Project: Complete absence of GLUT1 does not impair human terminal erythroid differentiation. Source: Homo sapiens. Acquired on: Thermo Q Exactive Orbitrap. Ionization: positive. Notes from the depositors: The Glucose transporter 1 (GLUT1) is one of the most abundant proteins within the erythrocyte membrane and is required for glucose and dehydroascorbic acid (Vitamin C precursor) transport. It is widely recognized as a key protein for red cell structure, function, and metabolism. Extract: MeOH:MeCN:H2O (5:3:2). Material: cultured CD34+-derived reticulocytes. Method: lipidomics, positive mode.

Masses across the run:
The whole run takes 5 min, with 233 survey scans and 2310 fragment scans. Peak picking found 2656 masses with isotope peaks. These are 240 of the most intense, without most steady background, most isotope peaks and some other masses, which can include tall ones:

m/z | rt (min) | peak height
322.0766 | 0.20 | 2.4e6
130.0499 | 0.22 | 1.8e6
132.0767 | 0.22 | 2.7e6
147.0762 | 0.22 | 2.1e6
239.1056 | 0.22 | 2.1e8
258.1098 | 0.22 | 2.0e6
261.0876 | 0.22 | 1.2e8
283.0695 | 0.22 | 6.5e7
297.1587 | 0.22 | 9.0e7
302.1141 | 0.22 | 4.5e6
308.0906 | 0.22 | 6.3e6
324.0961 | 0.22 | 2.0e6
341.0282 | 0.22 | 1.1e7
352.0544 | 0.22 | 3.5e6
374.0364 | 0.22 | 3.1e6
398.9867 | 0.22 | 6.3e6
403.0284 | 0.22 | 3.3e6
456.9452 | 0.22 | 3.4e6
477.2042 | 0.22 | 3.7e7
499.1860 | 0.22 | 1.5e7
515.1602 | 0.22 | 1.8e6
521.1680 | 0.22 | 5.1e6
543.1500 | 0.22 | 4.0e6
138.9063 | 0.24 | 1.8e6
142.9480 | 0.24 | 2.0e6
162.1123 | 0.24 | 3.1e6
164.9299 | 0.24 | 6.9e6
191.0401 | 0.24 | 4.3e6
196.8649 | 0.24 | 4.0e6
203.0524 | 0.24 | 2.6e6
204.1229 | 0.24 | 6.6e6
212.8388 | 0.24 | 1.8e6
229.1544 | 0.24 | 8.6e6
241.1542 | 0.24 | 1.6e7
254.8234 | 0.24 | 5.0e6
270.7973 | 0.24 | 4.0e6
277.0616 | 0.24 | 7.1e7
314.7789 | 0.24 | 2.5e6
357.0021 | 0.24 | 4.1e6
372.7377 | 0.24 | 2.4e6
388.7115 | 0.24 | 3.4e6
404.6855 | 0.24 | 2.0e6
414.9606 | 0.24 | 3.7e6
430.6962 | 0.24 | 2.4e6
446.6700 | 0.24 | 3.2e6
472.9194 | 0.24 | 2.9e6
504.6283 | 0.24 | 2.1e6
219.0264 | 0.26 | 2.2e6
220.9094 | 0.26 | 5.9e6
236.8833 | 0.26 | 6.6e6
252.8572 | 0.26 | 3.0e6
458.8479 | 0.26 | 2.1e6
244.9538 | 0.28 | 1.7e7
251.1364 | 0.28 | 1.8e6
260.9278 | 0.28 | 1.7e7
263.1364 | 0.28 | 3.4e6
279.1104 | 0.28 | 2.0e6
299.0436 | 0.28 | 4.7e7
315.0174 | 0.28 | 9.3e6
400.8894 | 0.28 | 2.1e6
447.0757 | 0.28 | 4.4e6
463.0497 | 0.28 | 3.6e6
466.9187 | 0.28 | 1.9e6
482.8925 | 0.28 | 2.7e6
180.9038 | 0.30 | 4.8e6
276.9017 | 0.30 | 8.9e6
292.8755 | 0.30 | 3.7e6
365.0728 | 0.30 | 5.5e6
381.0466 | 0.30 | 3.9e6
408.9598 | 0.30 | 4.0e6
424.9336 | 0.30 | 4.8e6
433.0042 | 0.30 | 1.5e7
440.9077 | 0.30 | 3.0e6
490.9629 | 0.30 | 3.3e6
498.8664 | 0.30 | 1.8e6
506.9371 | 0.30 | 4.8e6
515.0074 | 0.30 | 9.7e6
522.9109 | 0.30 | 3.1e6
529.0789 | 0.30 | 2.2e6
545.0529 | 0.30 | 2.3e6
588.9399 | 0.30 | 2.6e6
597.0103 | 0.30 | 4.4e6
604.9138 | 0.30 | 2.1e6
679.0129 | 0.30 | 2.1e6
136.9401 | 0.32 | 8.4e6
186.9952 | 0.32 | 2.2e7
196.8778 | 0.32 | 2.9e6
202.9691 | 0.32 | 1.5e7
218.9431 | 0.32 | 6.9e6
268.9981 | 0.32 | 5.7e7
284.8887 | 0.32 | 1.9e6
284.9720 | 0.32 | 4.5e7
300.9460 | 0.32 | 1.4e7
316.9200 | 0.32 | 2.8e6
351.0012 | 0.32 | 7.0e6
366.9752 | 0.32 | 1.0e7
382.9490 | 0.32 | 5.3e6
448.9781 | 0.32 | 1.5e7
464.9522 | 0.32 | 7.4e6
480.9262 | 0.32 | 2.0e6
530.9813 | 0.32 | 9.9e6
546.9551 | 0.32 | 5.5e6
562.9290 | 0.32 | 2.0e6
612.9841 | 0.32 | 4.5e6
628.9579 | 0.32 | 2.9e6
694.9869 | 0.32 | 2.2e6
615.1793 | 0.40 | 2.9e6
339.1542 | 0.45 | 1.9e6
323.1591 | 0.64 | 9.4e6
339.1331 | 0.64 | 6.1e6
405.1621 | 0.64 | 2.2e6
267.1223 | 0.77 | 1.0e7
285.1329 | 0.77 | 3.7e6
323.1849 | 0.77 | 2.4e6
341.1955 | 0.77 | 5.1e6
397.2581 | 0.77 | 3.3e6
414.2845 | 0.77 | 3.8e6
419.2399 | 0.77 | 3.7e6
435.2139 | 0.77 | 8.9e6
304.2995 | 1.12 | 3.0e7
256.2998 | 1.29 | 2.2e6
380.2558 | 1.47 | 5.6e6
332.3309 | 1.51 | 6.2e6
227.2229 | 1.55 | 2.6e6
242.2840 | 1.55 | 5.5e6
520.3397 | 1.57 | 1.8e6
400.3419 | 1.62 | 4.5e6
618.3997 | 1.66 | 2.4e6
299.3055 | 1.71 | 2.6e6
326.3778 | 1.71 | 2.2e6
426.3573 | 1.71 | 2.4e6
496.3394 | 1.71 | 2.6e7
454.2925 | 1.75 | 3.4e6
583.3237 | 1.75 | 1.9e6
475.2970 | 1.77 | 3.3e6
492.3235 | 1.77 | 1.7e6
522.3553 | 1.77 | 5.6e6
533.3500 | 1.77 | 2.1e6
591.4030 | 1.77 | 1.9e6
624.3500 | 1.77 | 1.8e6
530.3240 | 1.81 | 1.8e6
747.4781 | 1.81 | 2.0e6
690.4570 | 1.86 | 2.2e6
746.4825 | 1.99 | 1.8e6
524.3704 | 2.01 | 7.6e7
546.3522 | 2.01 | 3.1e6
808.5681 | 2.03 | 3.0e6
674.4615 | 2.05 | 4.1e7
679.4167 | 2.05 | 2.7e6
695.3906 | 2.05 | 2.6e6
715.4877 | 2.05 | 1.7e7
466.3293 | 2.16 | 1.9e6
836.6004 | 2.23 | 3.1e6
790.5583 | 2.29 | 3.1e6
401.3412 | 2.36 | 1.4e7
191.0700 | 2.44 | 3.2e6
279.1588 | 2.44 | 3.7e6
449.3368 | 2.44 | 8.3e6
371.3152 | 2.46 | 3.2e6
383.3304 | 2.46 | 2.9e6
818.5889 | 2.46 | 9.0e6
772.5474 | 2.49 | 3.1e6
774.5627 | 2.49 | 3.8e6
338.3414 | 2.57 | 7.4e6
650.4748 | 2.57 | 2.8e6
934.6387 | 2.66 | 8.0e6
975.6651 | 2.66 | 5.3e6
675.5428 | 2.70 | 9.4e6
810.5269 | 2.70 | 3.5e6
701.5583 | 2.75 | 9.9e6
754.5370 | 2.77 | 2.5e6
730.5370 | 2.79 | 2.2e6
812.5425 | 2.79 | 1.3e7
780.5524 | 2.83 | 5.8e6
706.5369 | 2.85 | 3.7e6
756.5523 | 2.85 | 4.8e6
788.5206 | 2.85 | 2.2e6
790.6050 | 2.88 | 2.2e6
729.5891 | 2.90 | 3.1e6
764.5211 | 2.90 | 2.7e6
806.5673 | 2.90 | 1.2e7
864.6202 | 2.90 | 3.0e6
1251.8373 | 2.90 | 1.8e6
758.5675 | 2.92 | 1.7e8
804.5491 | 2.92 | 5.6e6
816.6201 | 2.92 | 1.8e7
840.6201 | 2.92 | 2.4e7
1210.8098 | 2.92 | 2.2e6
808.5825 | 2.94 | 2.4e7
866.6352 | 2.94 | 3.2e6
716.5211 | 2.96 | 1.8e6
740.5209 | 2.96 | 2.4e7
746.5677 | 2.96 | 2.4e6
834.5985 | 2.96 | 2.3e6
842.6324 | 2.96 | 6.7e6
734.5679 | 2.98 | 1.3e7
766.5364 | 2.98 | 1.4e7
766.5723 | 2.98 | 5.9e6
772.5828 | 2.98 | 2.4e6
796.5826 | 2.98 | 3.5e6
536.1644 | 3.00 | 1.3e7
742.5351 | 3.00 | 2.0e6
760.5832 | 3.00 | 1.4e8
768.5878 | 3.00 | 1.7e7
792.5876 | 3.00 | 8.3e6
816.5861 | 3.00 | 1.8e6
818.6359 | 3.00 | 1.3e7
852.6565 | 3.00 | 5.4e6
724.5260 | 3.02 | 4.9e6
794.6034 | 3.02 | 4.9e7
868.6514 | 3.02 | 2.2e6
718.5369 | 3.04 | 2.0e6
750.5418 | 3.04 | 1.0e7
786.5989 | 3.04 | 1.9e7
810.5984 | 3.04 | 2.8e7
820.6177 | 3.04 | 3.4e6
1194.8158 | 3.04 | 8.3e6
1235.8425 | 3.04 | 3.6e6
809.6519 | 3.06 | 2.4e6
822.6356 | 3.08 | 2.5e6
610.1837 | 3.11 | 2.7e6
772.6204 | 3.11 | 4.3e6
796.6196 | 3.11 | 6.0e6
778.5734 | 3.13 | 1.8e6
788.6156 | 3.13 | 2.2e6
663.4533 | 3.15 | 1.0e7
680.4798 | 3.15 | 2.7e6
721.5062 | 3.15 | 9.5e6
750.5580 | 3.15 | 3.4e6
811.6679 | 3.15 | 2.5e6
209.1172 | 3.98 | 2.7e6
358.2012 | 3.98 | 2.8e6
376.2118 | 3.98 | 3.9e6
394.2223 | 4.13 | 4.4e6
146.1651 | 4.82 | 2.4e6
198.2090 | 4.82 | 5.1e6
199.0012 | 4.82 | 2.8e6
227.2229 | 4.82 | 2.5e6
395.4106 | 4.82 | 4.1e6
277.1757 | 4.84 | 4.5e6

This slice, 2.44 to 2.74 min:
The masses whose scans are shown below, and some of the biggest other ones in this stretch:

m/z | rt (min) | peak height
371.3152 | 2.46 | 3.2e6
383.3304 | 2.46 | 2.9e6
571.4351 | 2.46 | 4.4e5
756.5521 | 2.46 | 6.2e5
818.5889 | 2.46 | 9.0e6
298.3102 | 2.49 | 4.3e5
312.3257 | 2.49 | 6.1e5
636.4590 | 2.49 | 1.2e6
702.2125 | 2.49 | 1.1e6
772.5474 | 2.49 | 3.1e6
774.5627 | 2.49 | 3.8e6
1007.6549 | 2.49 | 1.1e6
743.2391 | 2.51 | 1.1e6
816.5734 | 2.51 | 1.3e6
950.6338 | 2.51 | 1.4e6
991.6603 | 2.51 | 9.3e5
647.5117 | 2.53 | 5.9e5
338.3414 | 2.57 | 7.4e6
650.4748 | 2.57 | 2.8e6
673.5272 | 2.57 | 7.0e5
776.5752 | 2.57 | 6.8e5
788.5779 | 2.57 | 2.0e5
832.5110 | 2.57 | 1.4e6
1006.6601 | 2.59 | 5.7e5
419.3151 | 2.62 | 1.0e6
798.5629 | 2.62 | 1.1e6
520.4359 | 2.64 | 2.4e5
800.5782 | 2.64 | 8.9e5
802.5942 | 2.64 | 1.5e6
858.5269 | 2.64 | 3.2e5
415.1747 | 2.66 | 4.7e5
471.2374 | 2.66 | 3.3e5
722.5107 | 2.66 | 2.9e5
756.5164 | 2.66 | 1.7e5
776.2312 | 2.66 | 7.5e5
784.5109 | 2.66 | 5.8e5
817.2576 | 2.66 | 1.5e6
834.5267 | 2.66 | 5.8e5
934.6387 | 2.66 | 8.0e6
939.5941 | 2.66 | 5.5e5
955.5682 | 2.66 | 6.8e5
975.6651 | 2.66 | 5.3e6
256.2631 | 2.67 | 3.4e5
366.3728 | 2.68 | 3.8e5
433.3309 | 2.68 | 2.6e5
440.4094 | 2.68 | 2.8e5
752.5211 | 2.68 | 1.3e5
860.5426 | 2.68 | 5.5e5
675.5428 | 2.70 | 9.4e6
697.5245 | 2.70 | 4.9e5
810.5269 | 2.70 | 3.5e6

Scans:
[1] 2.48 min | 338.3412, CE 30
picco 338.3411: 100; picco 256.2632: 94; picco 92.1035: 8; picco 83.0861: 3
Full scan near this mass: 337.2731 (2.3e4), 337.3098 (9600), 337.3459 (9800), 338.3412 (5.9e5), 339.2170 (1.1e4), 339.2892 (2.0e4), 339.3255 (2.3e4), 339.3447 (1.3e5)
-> Composition C22H44NO+; not identified further.

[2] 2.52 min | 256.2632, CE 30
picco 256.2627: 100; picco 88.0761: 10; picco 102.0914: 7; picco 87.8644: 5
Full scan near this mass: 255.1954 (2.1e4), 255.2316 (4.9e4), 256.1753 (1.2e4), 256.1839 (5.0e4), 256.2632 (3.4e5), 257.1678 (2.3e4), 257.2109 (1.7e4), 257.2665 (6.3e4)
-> Composition C16H34NO+; not identified further. May be an in-source fragment. Estimated probability 1.00.
Peak assignments: m/z 256.2627 precursor | m/z 102.0914 C5H12NO+ | m/z 88.0761 C4H10NO+

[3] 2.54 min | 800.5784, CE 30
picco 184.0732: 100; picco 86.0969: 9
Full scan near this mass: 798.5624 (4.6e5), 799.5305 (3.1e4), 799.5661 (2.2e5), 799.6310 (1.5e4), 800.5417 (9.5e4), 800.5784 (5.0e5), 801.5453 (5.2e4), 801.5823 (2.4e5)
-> Tentative composition C44H83NO9P+. Estimated probability 0.88. Likely class: Glycerophospholipids.
Peak assignments: m/z 184.0732 C5H15NO4P+ | m/z 86.0969 C5H12N+

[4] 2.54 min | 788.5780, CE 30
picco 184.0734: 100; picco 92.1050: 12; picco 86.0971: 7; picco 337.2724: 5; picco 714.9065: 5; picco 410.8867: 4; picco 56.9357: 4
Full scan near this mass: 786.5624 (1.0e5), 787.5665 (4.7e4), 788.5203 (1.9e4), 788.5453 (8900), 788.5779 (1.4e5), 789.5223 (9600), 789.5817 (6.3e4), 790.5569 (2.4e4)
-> Ion C43H83NO9P+, likely [M+H]+ of C43H82NO9P; structure open. This scan alone may not settle the call. Estimated probability 0.75.
Peak assignments: m/z 184.0734 C5H15NO4P+ | m/z 86.0971 C5H12N+

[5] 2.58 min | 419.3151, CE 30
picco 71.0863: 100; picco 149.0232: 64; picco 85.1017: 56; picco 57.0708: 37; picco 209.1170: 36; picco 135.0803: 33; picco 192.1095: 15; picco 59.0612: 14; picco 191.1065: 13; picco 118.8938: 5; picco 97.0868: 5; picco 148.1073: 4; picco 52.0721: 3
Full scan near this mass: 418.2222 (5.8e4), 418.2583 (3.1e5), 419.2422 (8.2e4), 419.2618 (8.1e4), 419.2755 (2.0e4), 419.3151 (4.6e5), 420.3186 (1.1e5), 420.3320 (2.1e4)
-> Ion C26H43O4+, likely [M+H]+ of C26H42O4; structure open. Estimated probability 0.94. Likely class: Benzene and substituted derivatives.
Peak assignments: m/z 209.1170 C12H17O3+ | m/z 191.1065 C12H15O2+ | m/z 149.0232 C8H5O3+ | m/z 135.0803 C9H11O+ | m/z 85.1017 C6H13+ | m/z 71.0863 C5H11+ | m/z 57.0708 C4H9+

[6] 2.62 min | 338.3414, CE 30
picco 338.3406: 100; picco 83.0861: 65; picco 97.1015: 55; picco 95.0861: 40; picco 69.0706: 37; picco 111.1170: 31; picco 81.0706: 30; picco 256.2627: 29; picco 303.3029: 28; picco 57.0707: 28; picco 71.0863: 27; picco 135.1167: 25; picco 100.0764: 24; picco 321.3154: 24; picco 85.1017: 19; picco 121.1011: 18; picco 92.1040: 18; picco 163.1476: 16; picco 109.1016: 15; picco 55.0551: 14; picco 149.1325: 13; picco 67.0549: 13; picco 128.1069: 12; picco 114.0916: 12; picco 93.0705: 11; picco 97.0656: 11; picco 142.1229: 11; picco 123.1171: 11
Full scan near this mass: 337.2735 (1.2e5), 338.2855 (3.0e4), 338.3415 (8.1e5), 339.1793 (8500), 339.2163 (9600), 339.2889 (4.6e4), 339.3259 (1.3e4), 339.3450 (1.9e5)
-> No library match. Tentative formulas, best first: C22H44NO+ 0.87. The first would be C22H43NO as [M+H]+. If C22H44NO+: fragments: 321.3154 C22H41O+, 163.1476 C12H19+, 149.1325 C11H17+, 142.1229 C8H16NO+, 135.1167 C10H15+, 128.1069 C7H14NO+, 123.1171 C9H15+, 121.1011 C9H13+, 114.0916 C6H12NO+, 111.1170 C8H15+, 109.1016 C8H13+, 100.0764 C5H10NO+, 97.1015 C7H13+, 97.0656 C6H9O+, 95.0861 C7H11+, 93.0705 C7H9+, 85.1017 C6H13+, 83.0861 C6H11+, 81.0706 C6H9+, 71.0863 C5H11+, 69.0706 C5H9+, 67.0549 C5H7+, 57.0707 C4H9+, 55.0551 C4H7+. Neutral losses: NH3 to 321.3154.

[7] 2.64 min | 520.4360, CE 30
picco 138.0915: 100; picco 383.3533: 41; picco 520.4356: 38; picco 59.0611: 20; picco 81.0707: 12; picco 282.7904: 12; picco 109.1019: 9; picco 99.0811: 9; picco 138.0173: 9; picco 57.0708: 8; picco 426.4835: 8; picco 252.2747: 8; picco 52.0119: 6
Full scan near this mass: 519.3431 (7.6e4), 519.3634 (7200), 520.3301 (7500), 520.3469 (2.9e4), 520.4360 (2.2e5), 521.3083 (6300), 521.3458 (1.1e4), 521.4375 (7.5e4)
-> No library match. Tentative formulas, best first: C32H58NO4+ 0.82. If C32H58NO4+: fragments: 383.3533 C24H47O3+, 138.0915 C8H12NO+, 109.1019 C8H13+, 99.0811 C6H11O+, 81.0707 C6H9+, 57.0708 C4H9+.

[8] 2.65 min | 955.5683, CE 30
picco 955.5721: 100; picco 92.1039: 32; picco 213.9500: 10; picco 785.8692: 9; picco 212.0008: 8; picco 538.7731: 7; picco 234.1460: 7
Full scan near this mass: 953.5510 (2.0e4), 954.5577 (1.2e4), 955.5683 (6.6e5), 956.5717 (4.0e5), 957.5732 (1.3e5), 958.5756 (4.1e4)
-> Tentative composition C56H84KO10+. This ion alone may not settle the call.

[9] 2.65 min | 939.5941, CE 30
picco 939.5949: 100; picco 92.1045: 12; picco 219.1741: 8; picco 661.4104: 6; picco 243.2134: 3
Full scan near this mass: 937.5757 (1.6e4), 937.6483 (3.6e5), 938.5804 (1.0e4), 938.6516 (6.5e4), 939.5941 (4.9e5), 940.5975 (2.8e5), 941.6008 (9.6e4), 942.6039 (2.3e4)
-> Appears at about the same time as scan 8, and together they fit one molecule, C56H84O10, as [M+K]+ there and [M+Na]+ here. That would make the ion C56H84NaO10+.

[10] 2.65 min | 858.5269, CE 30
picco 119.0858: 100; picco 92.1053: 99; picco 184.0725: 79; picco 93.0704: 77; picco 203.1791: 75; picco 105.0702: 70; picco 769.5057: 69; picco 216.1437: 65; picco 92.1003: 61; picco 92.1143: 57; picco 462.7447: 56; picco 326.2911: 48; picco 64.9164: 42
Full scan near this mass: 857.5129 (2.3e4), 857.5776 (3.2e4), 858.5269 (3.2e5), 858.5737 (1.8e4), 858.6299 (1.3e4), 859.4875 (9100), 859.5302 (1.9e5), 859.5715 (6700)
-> Tentative composition C46H78NNaO10P+. This ion alone may not settle the call.

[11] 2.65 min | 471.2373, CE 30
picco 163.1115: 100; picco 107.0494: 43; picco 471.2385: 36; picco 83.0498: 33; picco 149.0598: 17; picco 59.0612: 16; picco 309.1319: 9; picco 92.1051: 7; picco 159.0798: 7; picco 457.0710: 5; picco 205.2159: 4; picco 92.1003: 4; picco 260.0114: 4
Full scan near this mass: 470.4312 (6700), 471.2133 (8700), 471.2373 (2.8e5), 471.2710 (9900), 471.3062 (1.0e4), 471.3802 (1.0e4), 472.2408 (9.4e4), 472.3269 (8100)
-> Ion C27H35O7+, likely [M+H]+ of C27H34O7; structure open. This scan alone may not settle the call. Estimated probability 0.71.
Candidates for C27H34O7 [M+H]+, with the chance of each: CC(C)(C)c1cc(CCC(=O)OCC2(COC(=O)CCc3ccc(O)cc3)COC2)ccc1O (in silico) (16%) | something else (84%)
Peak assignments: m/z 471.2385 precursor | m/z 163.1115 C11H15O+ | m/z 149.0598 C9H9O2+ | m/z 107.0494 C7H7O+ | m/z 83.0498 C5H7O+

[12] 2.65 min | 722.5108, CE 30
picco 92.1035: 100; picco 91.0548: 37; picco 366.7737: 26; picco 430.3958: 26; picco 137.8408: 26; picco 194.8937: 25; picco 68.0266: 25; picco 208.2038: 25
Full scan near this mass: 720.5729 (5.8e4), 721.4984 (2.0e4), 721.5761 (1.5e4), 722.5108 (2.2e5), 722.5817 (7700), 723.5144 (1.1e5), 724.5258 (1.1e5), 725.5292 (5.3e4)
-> Tentative composition C41H73NO7P+. This scan alone may not settle the call. Some main peaks are unassigned, so the spectrum may be mixed.

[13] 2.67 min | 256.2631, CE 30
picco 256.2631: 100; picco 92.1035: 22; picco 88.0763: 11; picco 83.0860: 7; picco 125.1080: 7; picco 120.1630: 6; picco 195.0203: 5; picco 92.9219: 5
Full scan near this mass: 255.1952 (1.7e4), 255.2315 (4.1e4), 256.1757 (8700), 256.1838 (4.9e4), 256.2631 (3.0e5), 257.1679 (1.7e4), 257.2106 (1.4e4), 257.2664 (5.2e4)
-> Tentative composition C16H34NO+.

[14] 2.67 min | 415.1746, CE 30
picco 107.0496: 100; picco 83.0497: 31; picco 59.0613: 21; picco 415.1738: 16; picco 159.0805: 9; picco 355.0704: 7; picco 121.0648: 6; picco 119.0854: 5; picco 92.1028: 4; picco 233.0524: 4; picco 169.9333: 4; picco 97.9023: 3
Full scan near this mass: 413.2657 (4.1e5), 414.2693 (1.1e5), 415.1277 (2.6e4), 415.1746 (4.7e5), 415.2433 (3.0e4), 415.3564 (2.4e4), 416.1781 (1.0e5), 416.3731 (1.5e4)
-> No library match. Tentative formulas, best first: C23H27O7+ 0.86. The first would be C23H26O7 as [M+H]+. If C23H27O7+: fragment formulas: 159.0805 C11H11O+, 121.0648 C8H9O+, 119.0854 C9H11+, 107.0496 C7H7O+, 83.0497 C5H7O+.

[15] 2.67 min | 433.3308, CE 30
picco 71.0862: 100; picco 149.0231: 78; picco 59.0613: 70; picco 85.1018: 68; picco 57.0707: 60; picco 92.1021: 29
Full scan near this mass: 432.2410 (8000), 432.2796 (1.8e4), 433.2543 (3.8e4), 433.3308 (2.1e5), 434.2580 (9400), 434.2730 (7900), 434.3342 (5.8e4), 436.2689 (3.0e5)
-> Ion C27H45O4+, likely [M+H]+ of C27H44O4; structure open. Estimated probability 0.89.
Candidates for C27H44O4 [M+H]+, with the chance of each: CC(C)CCCCCCCOC(=O)c1ccccc1C(=O)OCCCCCCC(C)C (14%) | 2-O-decyl 1-O-nonyl benzene-1,2-dicarboxylate, CCCCCCCCCCOC(=O)c1ccccc1C(=O)OCCCCCCCCC (9%) | something else (77%)
Peak assignments: m/z 149.0231 C8H5O3+ | m/z 85.1018 C6H13+ | m/z 71.0862 C5H11+ | m/z 57.0707 C4H9+

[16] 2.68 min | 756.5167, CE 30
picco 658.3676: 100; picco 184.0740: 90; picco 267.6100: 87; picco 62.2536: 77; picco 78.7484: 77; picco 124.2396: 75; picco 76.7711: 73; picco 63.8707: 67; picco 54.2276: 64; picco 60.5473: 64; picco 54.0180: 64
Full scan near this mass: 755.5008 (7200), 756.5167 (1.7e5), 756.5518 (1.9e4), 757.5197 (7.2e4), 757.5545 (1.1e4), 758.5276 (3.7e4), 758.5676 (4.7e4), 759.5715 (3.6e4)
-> Tentative composition C41H75NO9P+. Some main peaks are unassigned, so the spectrum may be mixed.

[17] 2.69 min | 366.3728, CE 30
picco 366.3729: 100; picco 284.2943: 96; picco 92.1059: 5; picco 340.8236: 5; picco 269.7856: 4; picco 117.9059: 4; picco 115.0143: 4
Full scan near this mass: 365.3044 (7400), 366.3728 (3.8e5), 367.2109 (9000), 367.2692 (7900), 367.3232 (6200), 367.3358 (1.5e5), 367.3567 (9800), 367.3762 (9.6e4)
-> Composition C24H48NO+; not identified further.

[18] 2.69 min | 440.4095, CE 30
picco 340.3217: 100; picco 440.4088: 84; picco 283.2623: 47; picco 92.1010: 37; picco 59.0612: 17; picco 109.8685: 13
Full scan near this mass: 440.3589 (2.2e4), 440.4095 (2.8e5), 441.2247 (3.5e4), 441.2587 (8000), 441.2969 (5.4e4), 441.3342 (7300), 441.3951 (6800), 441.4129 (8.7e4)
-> Tentative composition C27H54NO3+.

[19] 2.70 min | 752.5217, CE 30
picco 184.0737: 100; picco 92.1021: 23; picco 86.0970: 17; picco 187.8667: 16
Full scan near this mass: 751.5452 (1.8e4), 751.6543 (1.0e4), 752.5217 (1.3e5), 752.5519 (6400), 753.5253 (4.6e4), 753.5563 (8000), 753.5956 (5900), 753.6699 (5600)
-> Tentative composition C40H76NNaO8P+. This ion alone may not settle the call. Estimated probability 0.85.
Peak assignments: m/z 86.0970 C5H12N+

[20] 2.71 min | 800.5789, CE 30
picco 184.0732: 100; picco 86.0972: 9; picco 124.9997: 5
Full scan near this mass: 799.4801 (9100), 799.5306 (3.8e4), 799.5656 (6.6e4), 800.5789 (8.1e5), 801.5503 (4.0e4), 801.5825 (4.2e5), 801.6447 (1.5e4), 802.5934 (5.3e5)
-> Tentative composition C44H83NO9P+. Estimated probability 0.88. Likely class: Glycerophospholipids.
Peak assignments: m/z 184.0732 C5H15NO4P+ | m/z 124.9997 C2H6O4P+ | m/z 86.0972 C5H12N+

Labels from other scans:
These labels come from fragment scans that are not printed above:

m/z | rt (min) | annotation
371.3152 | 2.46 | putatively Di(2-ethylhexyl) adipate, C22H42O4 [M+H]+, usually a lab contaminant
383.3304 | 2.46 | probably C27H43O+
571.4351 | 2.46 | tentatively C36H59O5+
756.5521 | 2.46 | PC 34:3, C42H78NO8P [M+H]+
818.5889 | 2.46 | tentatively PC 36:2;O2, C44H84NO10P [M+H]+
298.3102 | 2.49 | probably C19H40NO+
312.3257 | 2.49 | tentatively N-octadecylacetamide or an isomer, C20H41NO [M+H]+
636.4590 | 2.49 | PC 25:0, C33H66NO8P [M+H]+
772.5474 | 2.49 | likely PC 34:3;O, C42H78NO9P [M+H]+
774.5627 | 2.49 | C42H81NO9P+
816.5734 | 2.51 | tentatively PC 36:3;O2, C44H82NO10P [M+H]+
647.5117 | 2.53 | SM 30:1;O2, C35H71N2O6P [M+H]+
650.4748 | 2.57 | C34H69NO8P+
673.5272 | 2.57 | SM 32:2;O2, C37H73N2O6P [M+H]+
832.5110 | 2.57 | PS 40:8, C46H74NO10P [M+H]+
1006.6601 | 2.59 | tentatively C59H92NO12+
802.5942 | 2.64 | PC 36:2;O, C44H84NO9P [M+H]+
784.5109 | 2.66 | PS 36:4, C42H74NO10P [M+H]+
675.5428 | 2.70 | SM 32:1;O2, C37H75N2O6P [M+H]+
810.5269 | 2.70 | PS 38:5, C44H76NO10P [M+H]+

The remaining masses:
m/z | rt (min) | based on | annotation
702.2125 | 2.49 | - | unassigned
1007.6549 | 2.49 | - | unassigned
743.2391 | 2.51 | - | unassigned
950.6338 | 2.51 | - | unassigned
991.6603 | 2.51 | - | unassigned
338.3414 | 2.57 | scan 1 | probably C22H44NO+
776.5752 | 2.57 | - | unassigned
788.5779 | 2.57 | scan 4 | probably C43H82NO9P [M+H]+
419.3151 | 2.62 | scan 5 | probably C26H42O4 [M+H]+
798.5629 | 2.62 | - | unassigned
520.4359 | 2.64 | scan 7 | unassigned
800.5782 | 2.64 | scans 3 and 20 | tentatively C44H83NO9P+
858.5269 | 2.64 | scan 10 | tentatively C46H78NNaO10P+
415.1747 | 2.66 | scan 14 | unassigned
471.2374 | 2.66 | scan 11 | probably C27H34O7 [M+H]+
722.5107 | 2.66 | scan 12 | tentatively C41H73NO7P+ (the spectrum may be mixed)
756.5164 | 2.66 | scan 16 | tentatively C41H75NO9P+ (the spectrum may be mixed)
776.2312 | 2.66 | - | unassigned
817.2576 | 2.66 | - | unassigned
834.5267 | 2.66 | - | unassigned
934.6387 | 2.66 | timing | probably [M+NH4]+ of the molecule that gives 955.5682 (tentatively C56H84O10)
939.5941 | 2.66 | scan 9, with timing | probably [M+Na]+ of the molecule that gives 955.5682 (tentatively C56H84O10)
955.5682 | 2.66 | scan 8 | tentatively C56H84KO10+, which with 939.5941 and 934.6387 fits [M+K]+ of C56H84O10
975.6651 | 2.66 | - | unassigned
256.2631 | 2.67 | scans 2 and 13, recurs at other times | C16H34NO+ (perhaps background, or a peak's tail)
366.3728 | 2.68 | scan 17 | probably C24H48NO+
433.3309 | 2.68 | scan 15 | probably C27H44O4 [M+H]+
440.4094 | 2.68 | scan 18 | tentatively C27H54NO3+
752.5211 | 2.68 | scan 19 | tentatively C40H76NNaO8P+
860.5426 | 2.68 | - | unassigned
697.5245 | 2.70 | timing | probably [M+Na]+ of the molecule that gives 675.5428 (SM 32:1;O2)

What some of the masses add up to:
- At 2.66 min, 3 masses probably come from one molecule, C56H84O10: 955.5682 [M+K]+, 939.5941 [M+Na]+ and 934.6387 [M+NH4]+.
- At 2.70 min, 2 masses probably come from one molecule, SM 32:1;O2 (C37H75N2O6P): 675.5428 [M+H]+ and 697.5245 [M+Na]+.